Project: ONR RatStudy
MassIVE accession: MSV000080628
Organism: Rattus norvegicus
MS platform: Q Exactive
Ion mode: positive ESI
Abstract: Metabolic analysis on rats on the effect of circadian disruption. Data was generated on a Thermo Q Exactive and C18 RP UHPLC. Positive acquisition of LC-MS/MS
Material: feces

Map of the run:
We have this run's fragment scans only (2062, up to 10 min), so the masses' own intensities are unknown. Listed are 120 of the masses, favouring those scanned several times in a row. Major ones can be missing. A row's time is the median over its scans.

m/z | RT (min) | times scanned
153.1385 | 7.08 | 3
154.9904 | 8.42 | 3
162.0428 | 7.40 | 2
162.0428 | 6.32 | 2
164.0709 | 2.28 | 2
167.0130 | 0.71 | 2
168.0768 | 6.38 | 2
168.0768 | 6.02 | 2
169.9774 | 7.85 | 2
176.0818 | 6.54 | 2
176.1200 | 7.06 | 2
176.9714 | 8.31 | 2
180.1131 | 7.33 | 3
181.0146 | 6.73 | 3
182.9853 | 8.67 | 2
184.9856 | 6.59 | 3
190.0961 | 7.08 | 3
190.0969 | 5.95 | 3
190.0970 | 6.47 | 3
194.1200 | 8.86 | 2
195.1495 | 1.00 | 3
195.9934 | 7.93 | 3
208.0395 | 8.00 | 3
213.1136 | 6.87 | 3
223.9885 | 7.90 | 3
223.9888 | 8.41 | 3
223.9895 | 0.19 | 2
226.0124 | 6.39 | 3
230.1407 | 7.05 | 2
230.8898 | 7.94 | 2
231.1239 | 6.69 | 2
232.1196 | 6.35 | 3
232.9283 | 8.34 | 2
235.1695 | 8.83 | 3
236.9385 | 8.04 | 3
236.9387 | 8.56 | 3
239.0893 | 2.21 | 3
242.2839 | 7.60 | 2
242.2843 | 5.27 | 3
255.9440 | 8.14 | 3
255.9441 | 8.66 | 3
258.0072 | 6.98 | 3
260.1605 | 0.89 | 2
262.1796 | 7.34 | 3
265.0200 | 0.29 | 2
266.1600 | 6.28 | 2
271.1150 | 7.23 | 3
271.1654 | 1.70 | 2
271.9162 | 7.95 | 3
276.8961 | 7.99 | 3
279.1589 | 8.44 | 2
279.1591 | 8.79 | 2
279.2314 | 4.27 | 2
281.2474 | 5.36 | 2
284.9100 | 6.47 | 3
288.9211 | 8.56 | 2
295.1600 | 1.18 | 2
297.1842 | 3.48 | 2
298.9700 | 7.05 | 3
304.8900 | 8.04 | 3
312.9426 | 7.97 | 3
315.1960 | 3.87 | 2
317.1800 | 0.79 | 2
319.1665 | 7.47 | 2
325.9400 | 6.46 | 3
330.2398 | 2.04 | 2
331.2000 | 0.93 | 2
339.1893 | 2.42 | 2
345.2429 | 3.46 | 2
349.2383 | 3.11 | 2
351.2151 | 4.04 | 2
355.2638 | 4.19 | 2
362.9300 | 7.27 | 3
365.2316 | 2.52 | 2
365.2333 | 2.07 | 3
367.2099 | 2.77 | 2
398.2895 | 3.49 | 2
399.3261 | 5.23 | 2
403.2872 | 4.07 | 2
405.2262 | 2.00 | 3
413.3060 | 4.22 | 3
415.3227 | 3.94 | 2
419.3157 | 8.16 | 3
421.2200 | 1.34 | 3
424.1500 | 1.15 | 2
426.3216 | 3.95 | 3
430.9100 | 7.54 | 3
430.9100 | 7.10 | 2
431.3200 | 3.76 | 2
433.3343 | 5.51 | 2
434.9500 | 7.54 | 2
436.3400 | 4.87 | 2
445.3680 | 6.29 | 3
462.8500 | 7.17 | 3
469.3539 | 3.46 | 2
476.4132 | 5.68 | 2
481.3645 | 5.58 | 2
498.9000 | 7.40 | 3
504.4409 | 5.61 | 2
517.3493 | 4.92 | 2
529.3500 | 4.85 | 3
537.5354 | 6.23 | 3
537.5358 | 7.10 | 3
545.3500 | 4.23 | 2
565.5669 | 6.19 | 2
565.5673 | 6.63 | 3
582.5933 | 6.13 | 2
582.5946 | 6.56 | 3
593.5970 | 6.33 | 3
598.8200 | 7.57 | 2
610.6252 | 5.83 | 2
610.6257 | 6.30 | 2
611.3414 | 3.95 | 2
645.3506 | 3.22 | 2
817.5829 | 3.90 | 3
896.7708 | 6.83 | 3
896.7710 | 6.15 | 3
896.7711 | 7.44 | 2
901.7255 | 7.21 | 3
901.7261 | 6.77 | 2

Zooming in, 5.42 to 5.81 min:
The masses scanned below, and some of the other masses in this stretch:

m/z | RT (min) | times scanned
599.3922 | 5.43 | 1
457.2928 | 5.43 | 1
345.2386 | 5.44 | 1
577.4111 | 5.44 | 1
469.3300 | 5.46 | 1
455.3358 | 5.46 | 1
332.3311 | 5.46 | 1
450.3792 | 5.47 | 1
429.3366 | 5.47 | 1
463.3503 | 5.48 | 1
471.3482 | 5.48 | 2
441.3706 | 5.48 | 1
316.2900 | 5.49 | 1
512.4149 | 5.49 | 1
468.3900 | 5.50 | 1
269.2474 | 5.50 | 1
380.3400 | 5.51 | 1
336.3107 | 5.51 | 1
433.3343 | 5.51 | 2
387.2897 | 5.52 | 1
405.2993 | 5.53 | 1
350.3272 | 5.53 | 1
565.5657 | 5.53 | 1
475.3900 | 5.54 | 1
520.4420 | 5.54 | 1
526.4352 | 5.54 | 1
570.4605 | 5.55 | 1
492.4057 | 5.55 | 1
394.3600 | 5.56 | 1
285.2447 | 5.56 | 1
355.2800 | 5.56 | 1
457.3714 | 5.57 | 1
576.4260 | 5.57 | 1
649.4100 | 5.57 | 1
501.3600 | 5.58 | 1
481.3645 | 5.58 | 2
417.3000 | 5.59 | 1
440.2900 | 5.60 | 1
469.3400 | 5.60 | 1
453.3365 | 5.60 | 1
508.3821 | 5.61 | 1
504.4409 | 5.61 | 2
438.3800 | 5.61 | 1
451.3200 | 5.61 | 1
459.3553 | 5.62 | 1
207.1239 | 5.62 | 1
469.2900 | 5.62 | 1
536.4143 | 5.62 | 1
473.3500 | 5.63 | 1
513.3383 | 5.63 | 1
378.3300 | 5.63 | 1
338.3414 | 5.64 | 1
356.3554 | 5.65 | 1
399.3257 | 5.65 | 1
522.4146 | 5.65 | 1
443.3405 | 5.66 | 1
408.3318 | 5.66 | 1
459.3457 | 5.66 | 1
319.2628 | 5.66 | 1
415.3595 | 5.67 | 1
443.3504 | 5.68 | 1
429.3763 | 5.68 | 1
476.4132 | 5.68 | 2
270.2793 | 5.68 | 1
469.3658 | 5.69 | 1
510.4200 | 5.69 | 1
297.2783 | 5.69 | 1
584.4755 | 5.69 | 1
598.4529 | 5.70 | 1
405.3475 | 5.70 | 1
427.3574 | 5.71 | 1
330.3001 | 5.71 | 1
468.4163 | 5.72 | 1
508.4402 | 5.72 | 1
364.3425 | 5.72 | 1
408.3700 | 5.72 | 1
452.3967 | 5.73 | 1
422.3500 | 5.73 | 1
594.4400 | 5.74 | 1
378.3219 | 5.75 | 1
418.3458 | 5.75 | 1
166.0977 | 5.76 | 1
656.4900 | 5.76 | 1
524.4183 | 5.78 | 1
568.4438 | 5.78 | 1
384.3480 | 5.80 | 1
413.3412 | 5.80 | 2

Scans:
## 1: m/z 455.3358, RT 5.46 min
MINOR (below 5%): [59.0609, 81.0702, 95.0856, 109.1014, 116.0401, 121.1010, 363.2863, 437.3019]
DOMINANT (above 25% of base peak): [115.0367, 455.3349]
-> Likely formula C24H48O6 ([M+Na]+, ion C24H48NaO6+).
Assigned peaks:
81.0702: C6H9+
95.0856: C7H11+
109.1014: C8H13+
115.0367: C3H8NaO3+
363.2863: C21H40NaO3+
455.3349: C24H48NaO6+ (precursor)

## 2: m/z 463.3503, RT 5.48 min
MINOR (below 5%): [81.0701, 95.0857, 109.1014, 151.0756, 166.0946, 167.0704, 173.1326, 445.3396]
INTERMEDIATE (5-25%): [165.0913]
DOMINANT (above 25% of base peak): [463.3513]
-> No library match. No confident formula. Losses from the precursor: H2O to 445.3396. By mass alone: 173.1326 C13H17+, 109.1014 C8H13+, 95.0857 C7H11+, 81.0701 C6H9+.

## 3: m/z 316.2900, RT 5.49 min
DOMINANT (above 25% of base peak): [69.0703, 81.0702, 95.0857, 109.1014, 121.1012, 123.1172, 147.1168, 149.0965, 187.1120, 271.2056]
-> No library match. No confident formula. By mass alone: 109.1014 C8H13+, 95.0857 C7H11+, 81.0702 C6H9+, 69.0703 C5H9+.

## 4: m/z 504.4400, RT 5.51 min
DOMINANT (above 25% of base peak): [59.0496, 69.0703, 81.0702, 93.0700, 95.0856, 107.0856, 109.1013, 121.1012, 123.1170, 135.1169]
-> Composition C32H58NO3+; not identified further.
Assigned peaks:
59.0496: C3H7O+
69.0703: C5H9+
81.0702: C6H9+
93.0700: C7H9+
95.0856: C7H11+
107.0856: C8H11+
109.1013: C8H13+
121.1012: C9H13+
123.1170: C9H15+
135.1169: C10H15+

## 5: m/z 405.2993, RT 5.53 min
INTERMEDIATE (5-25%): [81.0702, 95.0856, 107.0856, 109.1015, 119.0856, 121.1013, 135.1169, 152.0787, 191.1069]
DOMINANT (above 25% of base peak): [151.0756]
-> Composition C25H41O4+; not identified further.
Assigned peaks:
81.0702: C6H9+
95.0856: C7H11+
107.0856: C8H11+
109.1015: C8H13+
119.0856: C9H11+
121.1013: C9H13+
135.1169: C10H15+
151.0756: C9H11O2+
191.1069: C12H15O2+

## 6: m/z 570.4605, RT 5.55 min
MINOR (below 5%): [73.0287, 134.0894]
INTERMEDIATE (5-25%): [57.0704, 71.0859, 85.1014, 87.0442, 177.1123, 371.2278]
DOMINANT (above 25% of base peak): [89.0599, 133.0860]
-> Likely formula C29H60O9 ([M+NH4]+, ion C29H64NO9+).
Structure candidates for C29H60O9 [M+NH4]+, most likely first:
CCCCCCCCCCCC(C)OCCOCCOCCOCCOCCOCCOCCOCCO: 0.26
CCCCCCCCCCCCCOCCOCCOCCOCCOCCOCCOCCOCCO: 0.14
CCCCCCCCCCC(CC)OCCOCCOCCOCCOCCOCCOCCOCCO (in silico): 0.04
CCCCCCC(CCCCCC)OCCOCCOCCOCCOCCOCCOCCOCCO (in silico): 0.03
none of these: 0.53
Assigned peaks:
57.0704: C4H9+
71.0859: C5H11+
73.0287: C3H5O2+
85.1014: C6H13+
87.0442: C4H7O2+
89.0599: C4H9O2+
133.0860: C6H13O3+
177.1123: C8H17O4+
371.2278: C16H35O9+

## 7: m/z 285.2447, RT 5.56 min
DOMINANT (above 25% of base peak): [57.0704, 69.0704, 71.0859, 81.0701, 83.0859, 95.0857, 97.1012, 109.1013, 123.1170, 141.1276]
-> Composition C17H33O3+; not identified further.
Assigned peaks:
57.0704: C4H9+
69.0704: C5H9+
71.0859: C5H11+
81.0701: C6H9+
83.0859: C6H11+
95.0857: C7H11+
97.1012: C7H13+
109.1013: C8H13+
123.1170: C9H15+
141.1276: C9H17O+

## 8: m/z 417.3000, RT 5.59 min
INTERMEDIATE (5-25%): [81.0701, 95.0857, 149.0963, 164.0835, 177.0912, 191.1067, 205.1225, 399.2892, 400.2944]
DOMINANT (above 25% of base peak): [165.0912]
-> Composition C26H41O4+; not identified further.
Assigned peaks:
81.0701: C6H9+
95.0857: C7H11+
149.0963: C10H13O+
165.0912: C10H13O2+
177.0912: C11H13O2+
191.1067: C12H15O2+
205.1225: C13H17O2+
399.2892: C26H39O3+

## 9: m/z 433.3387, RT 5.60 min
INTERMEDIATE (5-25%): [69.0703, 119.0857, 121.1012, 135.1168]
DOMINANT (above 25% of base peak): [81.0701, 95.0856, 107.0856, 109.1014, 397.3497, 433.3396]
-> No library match. No confident formula. By mass alone: 135.1168 C10H15+, 121.1012 C9H13+, 119.0857 C9H11+, 109.1014 C8H13+, 107.0856 C8H11+, 95.0856 C7H11+, 81.0701 C6H9+, 69.0703 C5H9+.

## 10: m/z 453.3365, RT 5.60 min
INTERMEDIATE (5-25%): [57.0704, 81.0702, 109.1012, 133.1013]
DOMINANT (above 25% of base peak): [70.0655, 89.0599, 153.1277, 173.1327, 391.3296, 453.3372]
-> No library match. No confident formula. By mass alone: 173.1327 C13H17+, 153.1277 C10H17O+, 133.1013 C10H13+, 109.1012 C8H13+, 89.0599 C4H9O2+, 81.0702 C6H9+, 70.0655 C4H8N+, 57.0704 C4H9+. Often a marker: 89.0599 (polyethylene glycol unit), 70.0655 (proline immonium); isomers are possible.

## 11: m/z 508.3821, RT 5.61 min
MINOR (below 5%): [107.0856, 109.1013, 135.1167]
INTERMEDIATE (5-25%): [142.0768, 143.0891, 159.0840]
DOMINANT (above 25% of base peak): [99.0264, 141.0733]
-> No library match. Candidate ion formulas, none certain: C30H54NO3S+, score 0.25.

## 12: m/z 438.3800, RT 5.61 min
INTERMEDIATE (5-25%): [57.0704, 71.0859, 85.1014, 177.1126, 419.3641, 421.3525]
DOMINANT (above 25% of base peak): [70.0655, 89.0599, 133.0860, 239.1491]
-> Best ion formula, uncertain: C23H52NO6+.
Assigned peaks:
57.0704: C4H9+
71.0859: C5H11+
85.1014: C6H13+
239.1491: C10H23O6+
421.3525: C23H49O6+

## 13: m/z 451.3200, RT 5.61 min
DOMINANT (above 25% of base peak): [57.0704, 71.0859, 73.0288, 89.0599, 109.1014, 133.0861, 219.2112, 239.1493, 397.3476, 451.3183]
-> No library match. No confident formula. By mass alone: 109.1014 C8H13+, 89.0599 C4H9O2+, 73.0288 C3H5O2+, 71.0859 C5H11+, 57.0704 C4H9+. Often a marker: 89.0599 (polyethylene glycol unit); isomers are possible.

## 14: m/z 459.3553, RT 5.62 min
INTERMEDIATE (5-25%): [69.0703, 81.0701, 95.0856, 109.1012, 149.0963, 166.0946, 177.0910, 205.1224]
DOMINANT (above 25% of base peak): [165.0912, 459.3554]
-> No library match. Candidate ion formulas, none certain: C23H47N4O5+, score 0.08. By mass alone: 109.1012 C8H13+, 95.0856 C7H11+, 81.0701 C6H9+, 69.0703 C5H9+.

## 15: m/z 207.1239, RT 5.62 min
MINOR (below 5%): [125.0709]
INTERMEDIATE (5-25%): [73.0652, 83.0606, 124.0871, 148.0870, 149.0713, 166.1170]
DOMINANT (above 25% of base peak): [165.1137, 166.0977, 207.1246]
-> Composition C10H15N4O+; not identified further.
Assigned peaks:
73.0652: C4H9O+
83.0606: C4H7N2+
124.0871: C6H10N3+
125.0709: C6H9N2O+
148.0870: C8H10N3+
149.0713: C8H9N2O+
165.1137: C8H13N4+
166.0977: C8H12N3O+
207.1246: C10H15N4O+ (precursor)

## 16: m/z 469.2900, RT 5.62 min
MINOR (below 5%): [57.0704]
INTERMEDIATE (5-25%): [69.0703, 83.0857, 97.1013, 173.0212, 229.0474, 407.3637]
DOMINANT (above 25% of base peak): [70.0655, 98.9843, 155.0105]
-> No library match. No confident formula. By mass alone: 97.1013 C7H13+, 83.0857 C6H11+, 70.0655 C4H8N+, 69.0703 C5H9+. Often a marker: 70.0655 (proline immonium); isomers are possible.

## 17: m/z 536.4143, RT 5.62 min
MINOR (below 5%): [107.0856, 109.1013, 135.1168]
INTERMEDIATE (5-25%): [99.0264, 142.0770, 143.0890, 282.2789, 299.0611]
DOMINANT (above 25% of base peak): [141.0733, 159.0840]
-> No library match. Candidate ion formulas, none certain: C32H58NO3S+, score 0.12.

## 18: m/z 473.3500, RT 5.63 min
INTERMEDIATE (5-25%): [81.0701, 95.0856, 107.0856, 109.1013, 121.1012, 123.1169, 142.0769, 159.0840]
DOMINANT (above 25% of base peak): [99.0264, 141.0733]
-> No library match. No confident formula. By mass alone: 123.1169 C9H15+, 121.1012 C9H13+, 109.1013 C8H13+, 107.0856 C8H11+, 95.0856 C7H11+, 81.0701 C6H9+.

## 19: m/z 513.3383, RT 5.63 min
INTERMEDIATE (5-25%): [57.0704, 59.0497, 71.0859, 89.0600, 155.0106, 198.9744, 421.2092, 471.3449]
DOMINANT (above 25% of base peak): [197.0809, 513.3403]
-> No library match. No confident formula. By mass alone: 89.0600 C4H9O2+, 71.0859 C5H11+, 59.0497 C3H7O+, 57.0704 C4H9+. Often a marker: 89.0600 (polyethylene glycol unit); isomers are possible.

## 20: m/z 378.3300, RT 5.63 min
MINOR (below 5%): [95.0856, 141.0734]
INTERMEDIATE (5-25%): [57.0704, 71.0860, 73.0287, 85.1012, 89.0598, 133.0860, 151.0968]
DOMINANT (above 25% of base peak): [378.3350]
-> Likely formula C21H44O5 ([M+H]+, ion C21H45O5+). The selected precursor is its M+1 isotope peak.

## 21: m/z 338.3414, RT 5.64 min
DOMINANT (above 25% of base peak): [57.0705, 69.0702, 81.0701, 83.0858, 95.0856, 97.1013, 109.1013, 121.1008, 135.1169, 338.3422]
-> Composition C22H44NO+; not identified further.
Assigned peaks:
57.0705: C4H9+
69.0702: C5H9+
81.0701: C6H9+
83.0858: C6H11+
95.0856: C7H11+
97.1013: C7H13+
109.1013: C8H13+
121.1008: C9H13+
135.1169: C10H15+
338.3422: C22H44NO+ (precursor)

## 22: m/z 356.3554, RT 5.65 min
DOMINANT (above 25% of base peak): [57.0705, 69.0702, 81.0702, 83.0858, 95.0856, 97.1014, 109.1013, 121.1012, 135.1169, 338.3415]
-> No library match. No confident formula. By mass alone: 135.1169 C10H15+, 121.1012 C9H13+, 109.1013 C8H13+, 97.1014 C7H13+, 95.0856 C7H11+, 83.0858 C6H11+, 81.0702 C6H9+, 69.0702 C5H9+, 57.0705 C4H9+.

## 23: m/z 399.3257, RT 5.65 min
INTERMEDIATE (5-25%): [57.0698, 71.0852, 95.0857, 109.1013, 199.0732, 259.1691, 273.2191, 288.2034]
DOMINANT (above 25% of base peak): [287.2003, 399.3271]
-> Composition C27H43O2+; not identified further.
Structure candidates for C27H42O2 [M+H]+, most likely first:
CC(C)CCCC(C)C1=CC(=O)C2=C3CCC4CC(O)CCC4(C)C3CCC12C: 0.06
CC(C)CCCC(C)C1CC=C2C3=C(CCC21C)C1(C)CCC(O)CC1CC3=O: 0.05
none of these: 0.89
Assigned peaks:
57.0698: C4H9+
71.0852: C5H11+
95.0857: C7H11+
109.1013: C8H13+
259.1691: C17H23O2+
287.2003: C19H27O2+
399.3271: C27H43O2+ (precursor)

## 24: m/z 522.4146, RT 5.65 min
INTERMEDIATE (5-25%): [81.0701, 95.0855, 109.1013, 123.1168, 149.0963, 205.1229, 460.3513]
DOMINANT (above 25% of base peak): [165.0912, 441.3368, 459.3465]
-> Best ion formula, uncertain: C31H56NO5+.
Assigned peaks:
81.0701: C6H9+
95.0855: C7H11+
109.1013: C8H13+
123.1168: C9H15+
149.0963: C10H13O+
165.0912: C10H13O2+
205.1229: C13H17O2+
441.3368: C29H45O3+
459.3465: C29H47O4+

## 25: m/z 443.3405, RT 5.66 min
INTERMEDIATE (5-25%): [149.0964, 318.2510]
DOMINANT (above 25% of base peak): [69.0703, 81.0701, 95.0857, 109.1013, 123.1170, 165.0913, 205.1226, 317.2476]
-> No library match. No confident formula. By mass alone: 149.0964 C10H13O+, 123.1170 C9H15+, 109.1013 C8H13+, 95.0857 C7H11+, 81.0701 C6H9+, 69.0703 C5H9+.

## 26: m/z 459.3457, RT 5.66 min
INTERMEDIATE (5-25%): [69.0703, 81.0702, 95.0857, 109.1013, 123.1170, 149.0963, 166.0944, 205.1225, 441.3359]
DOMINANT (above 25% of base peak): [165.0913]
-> Composition C29H47O4+; not identified further. Likely class: Prenol lipids.
Assigned peaks:
69.0703: C5H9+
81.0702: C6H9+
95.0857: C7H11+
109.1013: C8H13+
123.1170: C9H15+
149.0963: C10H13O+
165.0913: C10H13O2+
205.1225: C13H17O2+
441.3359: C29H45O3+

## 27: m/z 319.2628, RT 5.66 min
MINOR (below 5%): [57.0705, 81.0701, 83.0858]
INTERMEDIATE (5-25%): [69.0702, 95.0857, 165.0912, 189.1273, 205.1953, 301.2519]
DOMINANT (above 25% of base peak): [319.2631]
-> Composition C21H35O2+; not identified further.
Assigned peaks:
57.0705: C4H9+
69.0702: C5H9+
81.0701: C6H9+
83.0858: C6H11+
95.0857: C7H11+
165.0912: C10H13O2+
189.1273: C13H17O+
205.1953: C15H25+
301.2519: C21H33O+
319.2631: C21H35O2+ (precursor)

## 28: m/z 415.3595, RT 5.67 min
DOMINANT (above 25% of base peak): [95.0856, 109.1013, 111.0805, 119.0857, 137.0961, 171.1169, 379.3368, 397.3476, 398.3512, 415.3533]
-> Likely formula C28H46O2 ([M+H]+, ion C28H47O2+).
Assigned peaks:
95.0856: C7H11+
109.1013: C8H13+
111.0805: C7H11O+
119.0857: C9H11+
137.0961: C9H13O+
171.1169: C13H15+
379.3368: C28H43+
397.3476: C28H45O+
415.3533: C28H47O2+ (precursor)

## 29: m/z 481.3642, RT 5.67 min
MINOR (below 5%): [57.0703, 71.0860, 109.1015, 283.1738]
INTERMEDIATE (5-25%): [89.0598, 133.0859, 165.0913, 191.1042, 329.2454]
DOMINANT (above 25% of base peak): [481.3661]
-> Likely formula C30H50O3 ([M+Na]+, ion C30H50NaO3+).
Assigned peaks:
57.0703: C4H9+
71.0860: C5H11+
109.1015: C8H13+
165.0913: C10H13O2+
191.1042: C10H16NaO2+
329.2454: C20H34NaO2+
481.3661: C30H50NaO3+ (precursor)

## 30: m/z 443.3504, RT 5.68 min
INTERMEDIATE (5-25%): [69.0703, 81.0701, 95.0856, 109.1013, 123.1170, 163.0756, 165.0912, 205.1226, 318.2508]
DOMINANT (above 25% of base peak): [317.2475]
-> Composition C29H47O3+; not identified further.
Assigned peaks:
69.0703: C5H9+
81.0701: C6H9+
95.0856: C7H11+
109.1013: C8H13+
123.1170: C9H15+
163.0756: C10H11O2+
165.0912: C10H13O2+
205.1226: C13H17O2+
317.2475: C21H33O2+

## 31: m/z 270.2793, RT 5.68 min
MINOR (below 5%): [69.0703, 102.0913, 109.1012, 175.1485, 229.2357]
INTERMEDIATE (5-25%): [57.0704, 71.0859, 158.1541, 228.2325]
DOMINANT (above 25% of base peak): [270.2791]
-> Likely formula C17H35NO ([M+H]+, ion C17H36NO+).
Assigned peaks:
57.0704: C4H9+
69.0703: C5H9+
71.0859: C5H11+
102.0913: C5H12NO+
109.1012: C8H13+
158.1541: C9H20NO+
228.2325: C14H30NO+
270.2791: C17H36NO+ (precursor)

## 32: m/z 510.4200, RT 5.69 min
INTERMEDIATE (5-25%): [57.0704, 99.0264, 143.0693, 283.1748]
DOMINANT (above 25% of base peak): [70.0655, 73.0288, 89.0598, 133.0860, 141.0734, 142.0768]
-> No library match. No confident formula. By mass alone: 89.0598 C4H9O2+, 73.0288 C3H5O2+, 70.0655 C4H8N+, 57.0704 C4H9+. Often a marker: 89.0598 (polyethylene glycol unit), 70.0655 (proline immonium); isomers are possible.

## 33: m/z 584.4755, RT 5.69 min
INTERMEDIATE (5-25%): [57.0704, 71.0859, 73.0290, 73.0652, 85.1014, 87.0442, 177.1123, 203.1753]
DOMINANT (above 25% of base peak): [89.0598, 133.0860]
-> [M+NH4]+ of C30H62O9; a weak lead is CCCCCCCCCCCCCCOCCOCCOCCOCCOCCOCCOCCOCCO or something close to it.
Assigned peaks:
57.0704: C4H9+
71.0859: C5H11+
73.0290: C3H5O2+
73.0652: C4H9O+
85.1014: C6H13+
87.0442: C4H7O2+
89.0598: C4H9O2+
133.0860: C6H13O3+
177.1123: C8H17O4+

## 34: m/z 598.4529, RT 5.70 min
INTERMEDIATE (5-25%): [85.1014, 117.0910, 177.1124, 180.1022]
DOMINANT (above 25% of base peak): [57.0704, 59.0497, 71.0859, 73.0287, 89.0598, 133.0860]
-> Likely formula C30H60O10 ([M+NH4]+, ion C30H64NO10+). Likely class: Carboxylic acids and derivatives.
Structure candidates for C30H60O10 [M+NH4]+, most likely first:
CCCCCCCCCCCCCOCCOCCOCCOCCOCCOCCOCCOCCOC=O (in silico): 0.18
CCCCCCCCCCCCCOCCOCCOCCOCCOCCOCCOCCOCCC(=O)O: 0.04
none of these: 0.78
Assigned peaks:
57.0704: C4H9+
59.0497: C3H7O+
71.0859: C5H11+
73.0287: C3H5O2+
85.1014: C6H13+
89.0598: C4H9O2+
117.0910: C6H13O2+
133.0860: C6H13O3+
177.1124: C8H17O4+
180.1022: C10H14NO2+

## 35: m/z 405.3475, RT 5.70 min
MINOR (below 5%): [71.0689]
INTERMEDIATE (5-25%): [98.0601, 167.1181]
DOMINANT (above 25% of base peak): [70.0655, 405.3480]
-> Best ion formula, uncertain: C25H45N2O2+.
Assigned peaks:
70.0655: C4H8N+
98.0601: C5H8NO+
167.1181: C9H15N2O+
405.3480: C25H45N2O2+ (precursor)

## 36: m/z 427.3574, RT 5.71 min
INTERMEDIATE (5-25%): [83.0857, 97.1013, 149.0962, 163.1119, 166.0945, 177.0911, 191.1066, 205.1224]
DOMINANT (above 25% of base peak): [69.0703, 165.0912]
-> Likely formula C29H46O2 ([M+H]+, ion C29H47O2+).
Structure candidates for C29H46O2 [M+H]+, most likely first:
CC(C)=CCCC(C)=CCCC(C)CCCC1(C)CCc2c(C)c(O)c(C)c(C)c2O1: 0.49
none of these: 0.51
Assigned peaks:
69.0703: C5H9+
83.0857: C6H11+
97.1013: C7H13+
149.0962: C10H13O+
163.1119: C11H15O+
165.0912: C10H13O2+
177.0911: C11H13O2+
191.1066: C12H15O2+
205.1224: C13H17O2+

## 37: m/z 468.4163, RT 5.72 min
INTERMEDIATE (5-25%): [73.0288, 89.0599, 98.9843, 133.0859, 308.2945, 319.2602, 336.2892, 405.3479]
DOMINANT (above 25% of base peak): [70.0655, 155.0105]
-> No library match. No confident formula. By mass alone: 89.0599 C4H9O2+, 73.0288 C3H5O2+, 70.0655 C4H8N+. Often a marker: 70.0655 (proline immonium); isomers are possible.

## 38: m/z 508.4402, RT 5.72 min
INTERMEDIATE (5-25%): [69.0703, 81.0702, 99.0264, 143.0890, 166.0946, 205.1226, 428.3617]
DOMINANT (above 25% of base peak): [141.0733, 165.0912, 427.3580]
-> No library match. No confident formula. By mass alone: 81.0702 C6H9+, 69.0703 C5H9+.

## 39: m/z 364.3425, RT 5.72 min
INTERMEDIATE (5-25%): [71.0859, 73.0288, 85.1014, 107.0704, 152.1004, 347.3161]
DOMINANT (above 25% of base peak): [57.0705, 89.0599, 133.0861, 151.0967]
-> [M+NH4]+ of C20H42O4; a weak lead is 2-[2-(2-tetradecoxyethoxy)ethoxy]ethanol, CCCCCCCCCCCCCCOCCOCCOCCO or something close to it.
Assigned peaks:
57.0705: C4H9+
71.0859: C5H11+
73.0288: C3H5O2+
85.1014: C6H13+
107.0704: C4H11O3+
151.0967: C6H15O4+
347.3161: C20H43O4+

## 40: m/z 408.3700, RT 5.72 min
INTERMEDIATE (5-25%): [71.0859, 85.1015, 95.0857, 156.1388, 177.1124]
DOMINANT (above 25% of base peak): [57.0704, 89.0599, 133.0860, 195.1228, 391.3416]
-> [M+NH4]+ of C22H46O5; a weak lead is 2-[2-[2-(2-tetradecoxyethoxy)ethoxy]ethoxy]ethanol, CCCCCCCCCCCCCCOCCOCCOCCOCCO or something close to it.
Assigned peaks:
57.0704: C4H9+
71.0859: C5H11+
85.1015: C6H13+
95.0857: C7H11+
156.1388: C9H18NO+
195.1228: C8H19O5+
391.3416: C22H47O5+

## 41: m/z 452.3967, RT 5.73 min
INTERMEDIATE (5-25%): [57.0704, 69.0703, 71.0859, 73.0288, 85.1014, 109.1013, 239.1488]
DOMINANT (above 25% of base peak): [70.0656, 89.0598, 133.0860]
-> Composition C24H54NO6+; not identified further. This scan alone may not settle the call.
Assigned peaks:
57.0704: C4H9+
69.0703: C5H9+
71.0859: C5H11+
73.0288: C3H5O2+
85.1014: C6H13+
109.1013: C8H13+
239.1488: C10H23O6+

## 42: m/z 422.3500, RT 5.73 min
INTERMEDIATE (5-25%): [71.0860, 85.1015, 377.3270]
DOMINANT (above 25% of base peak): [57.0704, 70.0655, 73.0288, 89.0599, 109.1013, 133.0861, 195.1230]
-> Composition C22H48NO6+; not identified further.
Assigned peaks:
57.0704: C4H9+
71.0860: C5H11+
73.0288: C3H5O2+
85.1015: C6H13+
109.1013: C8H13+
195.1230: C8H19O5+
377.3270: C21H45O5+

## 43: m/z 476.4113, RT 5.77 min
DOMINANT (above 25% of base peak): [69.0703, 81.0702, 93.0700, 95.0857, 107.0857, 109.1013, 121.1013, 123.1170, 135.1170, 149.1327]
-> Likely formula C30H50O3 ([M+NH4]+, ion C30H54NO3+). Likely class: Prenol lipids.
Assigned peaks:
69.0703: C5H9+
81.0702: C6H9+
93.0700: C7H9+
95.0857: C7H11+
107.0857: C8H11+
109.1013: C8H13+
121.1013: C9H13+
123.1170: C9H15+
135.1170: C10H15+
149.1327: C11H17+

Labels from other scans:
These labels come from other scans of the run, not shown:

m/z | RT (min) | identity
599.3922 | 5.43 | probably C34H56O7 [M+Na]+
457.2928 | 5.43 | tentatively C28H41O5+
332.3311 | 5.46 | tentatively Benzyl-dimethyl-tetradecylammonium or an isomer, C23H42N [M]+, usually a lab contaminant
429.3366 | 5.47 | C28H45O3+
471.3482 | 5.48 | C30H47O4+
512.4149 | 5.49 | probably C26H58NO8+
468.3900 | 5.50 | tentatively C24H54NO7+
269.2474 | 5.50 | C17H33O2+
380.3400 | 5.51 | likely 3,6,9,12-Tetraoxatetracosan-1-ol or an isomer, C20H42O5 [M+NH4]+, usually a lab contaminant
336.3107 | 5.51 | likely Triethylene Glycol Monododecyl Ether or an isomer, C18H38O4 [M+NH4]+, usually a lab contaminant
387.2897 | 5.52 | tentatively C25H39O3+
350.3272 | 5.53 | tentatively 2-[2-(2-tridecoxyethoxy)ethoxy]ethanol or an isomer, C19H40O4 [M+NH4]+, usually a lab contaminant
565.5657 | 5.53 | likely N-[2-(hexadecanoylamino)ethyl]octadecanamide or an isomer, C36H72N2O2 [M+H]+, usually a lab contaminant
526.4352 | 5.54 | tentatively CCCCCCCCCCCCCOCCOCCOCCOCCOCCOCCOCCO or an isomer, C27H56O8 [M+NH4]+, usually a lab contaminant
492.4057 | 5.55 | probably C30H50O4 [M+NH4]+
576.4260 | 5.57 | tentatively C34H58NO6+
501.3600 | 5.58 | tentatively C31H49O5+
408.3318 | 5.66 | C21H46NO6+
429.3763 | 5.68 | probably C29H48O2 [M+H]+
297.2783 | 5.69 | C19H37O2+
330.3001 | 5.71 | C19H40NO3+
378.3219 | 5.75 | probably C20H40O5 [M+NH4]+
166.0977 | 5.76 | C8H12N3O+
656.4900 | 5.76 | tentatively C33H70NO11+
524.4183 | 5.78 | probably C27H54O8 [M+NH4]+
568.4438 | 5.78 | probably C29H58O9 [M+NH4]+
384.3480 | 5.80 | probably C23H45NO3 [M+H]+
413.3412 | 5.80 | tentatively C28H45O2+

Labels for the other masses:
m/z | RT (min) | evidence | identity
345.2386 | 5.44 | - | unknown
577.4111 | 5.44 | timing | probably [M+H]+ of the molecule that gives 599.3922 (C34H56O7)
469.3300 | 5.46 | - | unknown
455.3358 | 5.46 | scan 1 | probably C24H48O6 [M+Na]+
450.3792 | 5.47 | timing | probably [M+NH4]+ of the molecule that gives 455.3358 (C24H48O6)
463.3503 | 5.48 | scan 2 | unknown
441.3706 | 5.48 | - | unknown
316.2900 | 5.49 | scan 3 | unknown
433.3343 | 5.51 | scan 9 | unknown
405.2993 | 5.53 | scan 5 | C25H41O4+
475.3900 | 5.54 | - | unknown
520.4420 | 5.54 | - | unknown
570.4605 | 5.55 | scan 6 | probably C29H60O9 [M+NH4]+
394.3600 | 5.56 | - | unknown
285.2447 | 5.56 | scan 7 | C17H33O3+
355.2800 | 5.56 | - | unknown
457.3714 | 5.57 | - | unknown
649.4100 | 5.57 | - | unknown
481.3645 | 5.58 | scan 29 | probably C30H50O3 [M+Na]+
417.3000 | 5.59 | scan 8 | C26H41O4+
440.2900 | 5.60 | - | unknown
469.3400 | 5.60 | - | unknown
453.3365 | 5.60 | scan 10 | unknown
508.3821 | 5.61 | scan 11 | unknown
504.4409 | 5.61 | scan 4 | C32H58NO3+
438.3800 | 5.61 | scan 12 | tentatively C23H52NO6+
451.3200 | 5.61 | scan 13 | unknown
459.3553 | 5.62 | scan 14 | unknown
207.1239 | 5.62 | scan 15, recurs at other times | C10H15N4O+ (perhaps background, or a peak's tail)
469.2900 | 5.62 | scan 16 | unknown
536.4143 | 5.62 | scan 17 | unknown
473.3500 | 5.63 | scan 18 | unknown
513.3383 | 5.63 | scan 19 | unknown
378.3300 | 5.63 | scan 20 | perhaps an isotope peak of C21H45O5+
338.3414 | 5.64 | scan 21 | C22H44NO+
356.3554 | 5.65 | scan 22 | unknown
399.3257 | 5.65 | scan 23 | C27H43O2+
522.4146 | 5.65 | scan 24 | tentatively C31H56NO5+
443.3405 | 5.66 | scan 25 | unknown
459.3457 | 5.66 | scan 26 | C29H47O4+
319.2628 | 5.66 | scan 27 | C21H35O2+
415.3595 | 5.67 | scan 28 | probably C28H46O2 [M+H]+
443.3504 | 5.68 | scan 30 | C29H47O3+
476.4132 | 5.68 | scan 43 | probably C30H50O3 [M+NH4]+
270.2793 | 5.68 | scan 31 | probably C17H35NO [M+H]+
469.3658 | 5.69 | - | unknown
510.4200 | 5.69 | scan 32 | unknown
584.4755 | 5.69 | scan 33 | tentatively CCCCCCCCCCCCCCOCCOCCOCCOCCOCCOCCOCCOCCO or an isomer, C30H62O9 [M+NH4]+, usually a lab contaminant
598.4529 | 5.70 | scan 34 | probably C30H60O10 [M+NH4]+
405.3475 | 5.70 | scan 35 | tentatively C25H45N2O2+
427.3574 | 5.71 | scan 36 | probably C29H46O2 [M+H]+
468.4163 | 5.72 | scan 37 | unknown
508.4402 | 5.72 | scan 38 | unknown
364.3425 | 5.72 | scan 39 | tentatively 2-[2-(2-tetradecoxyethoxy)ethoxy]ethanol or an isomer, C20H42O4 [M+NH4]+, usually a lab contaminant
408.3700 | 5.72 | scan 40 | tentatively 2-[2-[2-(2-tetradecoxyethoxy)ethoxy]ethoxy]ethanol or an isomer, C22H46O5 [M+NH4]+, usually a lab contaminant
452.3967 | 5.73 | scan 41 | probably C24H54NO6+
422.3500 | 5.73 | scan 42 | C22H48NO6+
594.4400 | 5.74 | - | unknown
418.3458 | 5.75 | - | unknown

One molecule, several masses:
- At 5.43 min, 2 masses probably come from one molecule, C34H56O7: 599.3922 [M+Na]+ and 577.4111 [M+H]+.
- At 5.46 min, 2 masses probably come from one molecule, C24H48O6: 455.3358 [M+Na]+ and 450.3792 [M+NH4]+.